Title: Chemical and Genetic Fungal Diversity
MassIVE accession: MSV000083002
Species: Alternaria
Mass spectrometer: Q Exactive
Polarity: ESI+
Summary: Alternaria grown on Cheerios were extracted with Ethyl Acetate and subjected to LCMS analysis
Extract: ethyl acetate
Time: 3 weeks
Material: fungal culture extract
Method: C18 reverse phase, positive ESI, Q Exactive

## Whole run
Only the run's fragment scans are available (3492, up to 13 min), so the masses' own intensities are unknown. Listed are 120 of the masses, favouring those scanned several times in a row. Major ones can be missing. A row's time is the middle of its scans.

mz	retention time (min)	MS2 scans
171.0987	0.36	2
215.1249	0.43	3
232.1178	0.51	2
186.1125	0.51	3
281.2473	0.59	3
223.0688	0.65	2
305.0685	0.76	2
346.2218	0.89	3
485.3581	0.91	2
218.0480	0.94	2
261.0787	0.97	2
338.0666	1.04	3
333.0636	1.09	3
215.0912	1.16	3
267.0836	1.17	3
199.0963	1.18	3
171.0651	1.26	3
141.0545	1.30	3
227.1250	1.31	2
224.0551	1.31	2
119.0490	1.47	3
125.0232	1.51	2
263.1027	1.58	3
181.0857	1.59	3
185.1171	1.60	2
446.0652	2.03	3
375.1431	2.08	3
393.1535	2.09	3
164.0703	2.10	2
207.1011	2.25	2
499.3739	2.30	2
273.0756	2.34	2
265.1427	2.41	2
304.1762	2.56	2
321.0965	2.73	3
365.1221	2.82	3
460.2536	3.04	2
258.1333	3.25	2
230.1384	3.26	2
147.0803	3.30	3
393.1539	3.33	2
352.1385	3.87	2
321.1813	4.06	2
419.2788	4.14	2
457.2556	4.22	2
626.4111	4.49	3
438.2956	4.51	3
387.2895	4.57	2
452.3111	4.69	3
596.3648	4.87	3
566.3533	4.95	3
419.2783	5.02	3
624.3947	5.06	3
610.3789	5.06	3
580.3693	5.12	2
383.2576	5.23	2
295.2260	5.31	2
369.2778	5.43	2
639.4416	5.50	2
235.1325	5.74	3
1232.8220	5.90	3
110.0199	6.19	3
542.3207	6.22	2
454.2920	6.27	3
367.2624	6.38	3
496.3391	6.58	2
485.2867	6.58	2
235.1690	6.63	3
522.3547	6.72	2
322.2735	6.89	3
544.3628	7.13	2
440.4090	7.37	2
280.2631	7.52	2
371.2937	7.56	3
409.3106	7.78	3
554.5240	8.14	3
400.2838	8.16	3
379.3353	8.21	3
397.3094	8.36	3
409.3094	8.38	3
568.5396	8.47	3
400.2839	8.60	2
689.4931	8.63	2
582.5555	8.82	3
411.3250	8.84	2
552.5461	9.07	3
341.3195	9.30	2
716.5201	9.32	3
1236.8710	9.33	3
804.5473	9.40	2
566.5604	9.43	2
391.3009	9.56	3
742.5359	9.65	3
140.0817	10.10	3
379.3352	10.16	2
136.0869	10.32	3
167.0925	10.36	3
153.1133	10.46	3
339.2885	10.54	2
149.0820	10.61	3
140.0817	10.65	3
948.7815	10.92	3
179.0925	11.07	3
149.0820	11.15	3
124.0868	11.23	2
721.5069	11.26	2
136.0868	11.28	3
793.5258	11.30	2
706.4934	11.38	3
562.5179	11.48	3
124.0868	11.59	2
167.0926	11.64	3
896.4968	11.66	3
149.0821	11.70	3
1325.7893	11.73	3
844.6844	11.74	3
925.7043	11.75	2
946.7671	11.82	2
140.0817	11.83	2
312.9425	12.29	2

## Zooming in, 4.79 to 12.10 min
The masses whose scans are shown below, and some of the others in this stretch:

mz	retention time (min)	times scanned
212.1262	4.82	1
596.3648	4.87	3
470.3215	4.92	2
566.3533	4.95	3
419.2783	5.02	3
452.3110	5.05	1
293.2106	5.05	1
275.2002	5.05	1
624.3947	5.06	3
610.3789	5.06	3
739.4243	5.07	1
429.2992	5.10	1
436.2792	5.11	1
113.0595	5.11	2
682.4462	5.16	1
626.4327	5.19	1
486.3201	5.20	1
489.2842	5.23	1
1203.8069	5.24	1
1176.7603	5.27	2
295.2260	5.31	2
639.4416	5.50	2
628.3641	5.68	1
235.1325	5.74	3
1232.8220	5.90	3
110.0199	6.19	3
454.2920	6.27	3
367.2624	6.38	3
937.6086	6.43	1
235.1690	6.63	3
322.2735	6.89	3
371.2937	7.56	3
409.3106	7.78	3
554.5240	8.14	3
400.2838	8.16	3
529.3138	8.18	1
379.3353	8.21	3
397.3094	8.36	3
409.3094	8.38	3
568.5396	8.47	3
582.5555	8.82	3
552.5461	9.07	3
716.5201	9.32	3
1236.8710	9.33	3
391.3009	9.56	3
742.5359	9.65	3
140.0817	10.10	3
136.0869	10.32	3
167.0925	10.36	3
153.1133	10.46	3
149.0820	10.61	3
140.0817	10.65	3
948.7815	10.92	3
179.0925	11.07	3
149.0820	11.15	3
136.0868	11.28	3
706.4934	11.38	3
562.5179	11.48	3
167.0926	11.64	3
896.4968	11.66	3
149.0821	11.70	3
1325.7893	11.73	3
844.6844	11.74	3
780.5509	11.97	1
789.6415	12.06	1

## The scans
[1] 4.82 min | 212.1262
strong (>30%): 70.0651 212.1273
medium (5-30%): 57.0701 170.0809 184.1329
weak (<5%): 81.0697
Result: Fragments with one fitting formula: 170.0809 C8H12NO3+, 70.0651 C4H8N+, 57.0701 C4H9+. Possible markers: 70.0651 (proline immonium).

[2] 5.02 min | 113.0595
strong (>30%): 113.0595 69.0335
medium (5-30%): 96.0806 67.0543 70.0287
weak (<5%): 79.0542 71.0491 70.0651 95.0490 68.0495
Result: Peaks explained: 95.0490 C6H7O+, 71.0491 C4H7O+, 69.0335 C4H5O+, 67.0543 C5H7+. Tentatively (Hydroxyethyl)methacrylate, C=C(C)C(=O)OCCO (C6H10O3, [M+H-H2O]+).
Candidates for C6H10O3 [M+H-H2O]+, with the chance of each: (Hydroxyethyl)methacrylate, C=C(C)C(=O)OCCO, p=67% | not listed, p=33%

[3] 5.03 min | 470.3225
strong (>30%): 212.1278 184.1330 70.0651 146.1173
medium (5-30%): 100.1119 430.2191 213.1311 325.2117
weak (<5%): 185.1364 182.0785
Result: Fragments: 212.1278 C11H18NO3+, 184.1330 C10H18NO2+, 70.0651 C4H8N+. C24H44N3O6+; most likely C24H43N3O6 as [M+H]+. No structure assigned. Likely class: Carboxylic acids and derivatives.

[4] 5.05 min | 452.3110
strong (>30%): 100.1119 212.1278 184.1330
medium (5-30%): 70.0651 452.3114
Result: Assigned ions: 212.1278 C11H18NO3+, 184.1330 C10H18NO2+, 100.1119 C6H14N+, 70.0651 C4H8N+. C24H42N3O5+; most likely C24H41N3O5 as [M+H]+. No structure assigned. Likely class: Peptidomimetics.

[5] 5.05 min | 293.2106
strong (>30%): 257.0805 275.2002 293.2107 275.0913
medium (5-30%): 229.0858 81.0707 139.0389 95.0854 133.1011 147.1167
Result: Fragments: 275.2002 C18H27O2+, 139.0389 C7H7O3+, 81.0707 C6H9+. Ion formula C18H29O3+; adduct and structure open.

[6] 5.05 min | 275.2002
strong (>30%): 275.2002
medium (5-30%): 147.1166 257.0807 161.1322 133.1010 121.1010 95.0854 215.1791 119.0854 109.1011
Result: Neutral losses: C2H4O2 to 215.1791. Fragments with one fitting formula: 161.1322 C12H17+, 147.1166 C11H15+, 133.1010 C10H13+, 121.1010 C9H13+, 95.0854 C7H11+.

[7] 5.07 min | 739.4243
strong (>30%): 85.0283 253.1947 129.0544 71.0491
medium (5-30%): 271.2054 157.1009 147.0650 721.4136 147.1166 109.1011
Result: Peaks explained: 253.1947 C19H25+, 85.0283 C4H5O2+. [M+H]+ of C39H62O13; a weak lead is CC1OC(OC2C(OC3CCC4(C)C(=CCC5C4CCC4(C)C5CC5OC6(CCC(CO)CO6)C(C)C54)C3)OC(CO)C(O)C2O)C(O)C(O)C1O or something close to it. Likely class: Steroids and steroid derivatives.

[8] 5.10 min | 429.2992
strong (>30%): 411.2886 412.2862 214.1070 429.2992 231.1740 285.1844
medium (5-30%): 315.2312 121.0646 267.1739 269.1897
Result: Peaks explained: 411.2886 C27H39O3+, 285.1844 C19H25O2+, 231.1740 C16H23O+. C27H41O4+; most likely C27H40O4 as [M+H]+. No structure assigned.

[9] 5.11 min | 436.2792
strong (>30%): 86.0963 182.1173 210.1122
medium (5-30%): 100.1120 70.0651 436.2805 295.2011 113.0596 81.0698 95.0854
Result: Candidate ion formulas, none certain: C23H38N3O5+ 0.89. The first would be C23H37N3O5 as [M+H]+. Assuming C23H38N3O5+: fragment formulas: 210.1122 C11H16NO3+, 182.1173 C10H16NO2+, 100.1120 C6H14N+, 86.0963 C5H12N+.

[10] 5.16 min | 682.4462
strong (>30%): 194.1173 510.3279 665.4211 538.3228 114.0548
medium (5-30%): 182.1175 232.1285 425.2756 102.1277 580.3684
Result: Assigned product ions: 665.4211 C33H57N6O8+, 510.3279 C25H44N5O6+, 194.1173 C11H16NO2+. C33H60N7O8+; most likely C33H56N6O8 as [M+NH4]+. No structure assigned.

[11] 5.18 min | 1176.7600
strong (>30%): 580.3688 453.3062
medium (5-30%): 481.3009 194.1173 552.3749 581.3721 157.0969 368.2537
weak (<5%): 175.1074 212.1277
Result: Ion formula C58H102N11O14+; adduct and structure open. This ion alone may not settle the call. Some main peaks are unassigned, so the spectrum may be mixed.

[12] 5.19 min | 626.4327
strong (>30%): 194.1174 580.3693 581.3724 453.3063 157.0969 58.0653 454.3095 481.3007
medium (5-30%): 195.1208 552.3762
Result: Ion formula probably C31H57N6O7+. The selected precursor is its M+1 isotope peak.

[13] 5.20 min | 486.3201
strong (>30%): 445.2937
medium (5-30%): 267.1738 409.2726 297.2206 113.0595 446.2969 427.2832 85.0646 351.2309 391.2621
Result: Ion formula probably C29H44NO5+. This ion alone may not settle the call.

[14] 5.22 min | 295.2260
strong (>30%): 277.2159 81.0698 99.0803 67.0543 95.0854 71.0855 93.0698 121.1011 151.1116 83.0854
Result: Neutral losses: H2O to 277.2159. Fragments with one fitting formula: 99.0803 C6H11O+, 95.0854 C7H11+, 81.0698 C6H9+, 71.0855 C5H11+, 67.0543 C5H7+.

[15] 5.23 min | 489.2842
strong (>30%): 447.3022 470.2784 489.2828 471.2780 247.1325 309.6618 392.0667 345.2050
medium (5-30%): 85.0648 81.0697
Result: Ion formula C28H41O7+; adduct and structure open. A better scan would help confirm this.

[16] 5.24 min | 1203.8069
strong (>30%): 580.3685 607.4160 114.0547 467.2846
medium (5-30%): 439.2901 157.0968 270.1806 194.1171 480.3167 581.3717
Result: Fragments with one fitting formula: 157.0968 C7H13N2O2+, 114.0547 C5H8NO2+.

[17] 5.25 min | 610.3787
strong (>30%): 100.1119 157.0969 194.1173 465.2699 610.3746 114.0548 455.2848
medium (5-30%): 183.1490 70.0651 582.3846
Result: C30H52N5O8+; most likely C30H51N5O8 as [M+H]+. No structure assigned. A better scan would help confirm this.

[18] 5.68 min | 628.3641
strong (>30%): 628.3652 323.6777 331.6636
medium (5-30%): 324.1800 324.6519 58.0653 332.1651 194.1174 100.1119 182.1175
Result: Fragments with one fitting formula: 100.1119 C6H14N+, 58.0653 C3H8N+.

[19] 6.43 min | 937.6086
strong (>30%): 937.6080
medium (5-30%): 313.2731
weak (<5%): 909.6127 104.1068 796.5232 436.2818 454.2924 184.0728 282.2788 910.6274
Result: Ion formula probably C48H82N8NaO9+. This ion alone may not settle the call.

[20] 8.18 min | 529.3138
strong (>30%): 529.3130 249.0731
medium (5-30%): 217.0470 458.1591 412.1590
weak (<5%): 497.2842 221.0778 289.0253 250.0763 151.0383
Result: Fragments: 249.0731 C11H14NaO5+, 217.0470 C10H10NaO4+. C29H46NaO7+; most likely C29H46O7 as [M+Na]+. No structure assigned.

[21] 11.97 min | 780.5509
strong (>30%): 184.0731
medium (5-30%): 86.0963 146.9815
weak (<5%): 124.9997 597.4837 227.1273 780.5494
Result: Fragments: 184.0731 C5H15NO4P+, 86.0963 C5H12N+. A weak lead: PC 36:5, C44H78NO8P, [M+H]+.

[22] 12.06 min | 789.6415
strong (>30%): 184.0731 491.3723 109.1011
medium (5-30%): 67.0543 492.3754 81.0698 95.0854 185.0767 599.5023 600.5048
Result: Fragments with one fitting formula: 109.1011 C8H13+, 95.0854 C7H11+, 81.0698 C6H9+, 67.0543 C5H7+.

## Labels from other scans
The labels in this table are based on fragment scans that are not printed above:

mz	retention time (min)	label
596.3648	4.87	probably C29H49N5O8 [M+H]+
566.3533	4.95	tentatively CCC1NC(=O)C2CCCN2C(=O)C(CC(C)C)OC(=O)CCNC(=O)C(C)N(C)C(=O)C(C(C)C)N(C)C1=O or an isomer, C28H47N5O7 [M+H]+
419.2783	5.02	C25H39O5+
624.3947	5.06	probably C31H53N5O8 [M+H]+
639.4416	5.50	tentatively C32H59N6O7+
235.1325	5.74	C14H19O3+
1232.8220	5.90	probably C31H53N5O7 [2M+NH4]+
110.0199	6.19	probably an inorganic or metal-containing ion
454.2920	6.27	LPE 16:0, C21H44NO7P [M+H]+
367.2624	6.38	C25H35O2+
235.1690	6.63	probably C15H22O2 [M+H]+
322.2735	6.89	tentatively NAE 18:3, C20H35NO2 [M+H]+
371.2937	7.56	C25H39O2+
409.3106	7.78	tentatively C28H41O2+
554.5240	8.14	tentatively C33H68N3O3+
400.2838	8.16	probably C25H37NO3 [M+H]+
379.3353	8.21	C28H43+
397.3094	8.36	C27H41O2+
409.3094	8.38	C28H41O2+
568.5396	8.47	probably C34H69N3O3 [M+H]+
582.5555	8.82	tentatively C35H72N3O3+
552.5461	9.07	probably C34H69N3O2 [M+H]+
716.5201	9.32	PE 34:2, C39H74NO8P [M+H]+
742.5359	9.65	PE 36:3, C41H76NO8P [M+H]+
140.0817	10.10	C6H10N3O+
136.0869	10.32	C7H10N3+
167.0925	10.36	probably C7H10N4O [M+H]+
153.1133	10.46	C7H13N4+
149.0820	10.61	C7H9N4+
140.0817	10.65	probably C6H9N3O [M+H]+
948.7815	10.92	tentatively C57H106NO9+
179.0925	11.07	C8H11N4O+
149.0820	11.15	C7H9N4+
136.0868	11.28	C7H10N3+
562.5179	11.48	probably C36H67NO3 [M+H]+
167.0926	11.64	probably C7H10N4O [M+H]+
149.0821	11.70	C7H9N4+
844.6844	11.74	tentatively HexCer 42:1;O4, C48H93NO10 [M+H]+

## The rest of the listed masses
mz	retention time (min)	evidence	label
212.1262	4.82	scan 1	unknown
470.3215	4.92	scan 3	probably C24H43N3O6 [M+H]+
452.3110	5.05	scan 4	probably C24H41N3O5 [M+H]+
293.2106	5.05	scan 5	C18H29O3+
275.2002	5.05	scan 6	unknown
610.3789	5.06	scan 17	probably C30H51N5O8 [M+H]+
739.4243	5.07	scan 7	tentatively CC1OC(OC2C(OC3CCC4(C)C(=CCC5C4CCC4(C)C5CC5OC6(CCC(CO)CO6)C(C)C54)C3)OC(CO)C(O)C2O)C(O)C(O)C1O or an isomer, C39H62O13 [M+H]+
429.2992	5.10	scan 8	probably C27H40O4 [M+H]+
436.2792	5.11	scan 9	unknown
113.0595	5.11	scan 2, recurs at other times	tentatively (Hydroxyethyl)methacrylate, C6H10O3 [M+H-H2O]+, usually a lab contaminant (perhaps background, or a peak's tail)
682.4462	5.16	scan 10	probably C33H56N6O8 [M+NH4]+
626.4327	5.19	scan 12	perhaps an isotope peak of C31H57N6O7+
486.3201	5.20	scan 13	tentatively C29H44NO5+
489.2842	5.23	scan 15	probably C28H41O7+
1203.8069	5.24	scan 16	unknown
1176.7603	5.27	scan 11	probably C58H102N11O14+ (the spectrum may be mixed)
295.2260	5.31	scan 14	unknown
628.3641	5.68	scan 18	unknown
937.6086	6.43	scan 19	tentatively C48H82N8NaO9+
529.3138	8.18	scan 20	probably C29H46O7 [M+Na]+
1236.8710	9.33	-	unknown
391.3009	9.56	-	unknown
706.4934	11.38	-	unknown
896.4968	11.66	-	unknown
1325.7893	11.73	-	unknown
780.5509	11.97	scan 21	tentatively PC 36:5, C44H78NO8P [M+H]+
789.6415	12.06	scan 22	unknown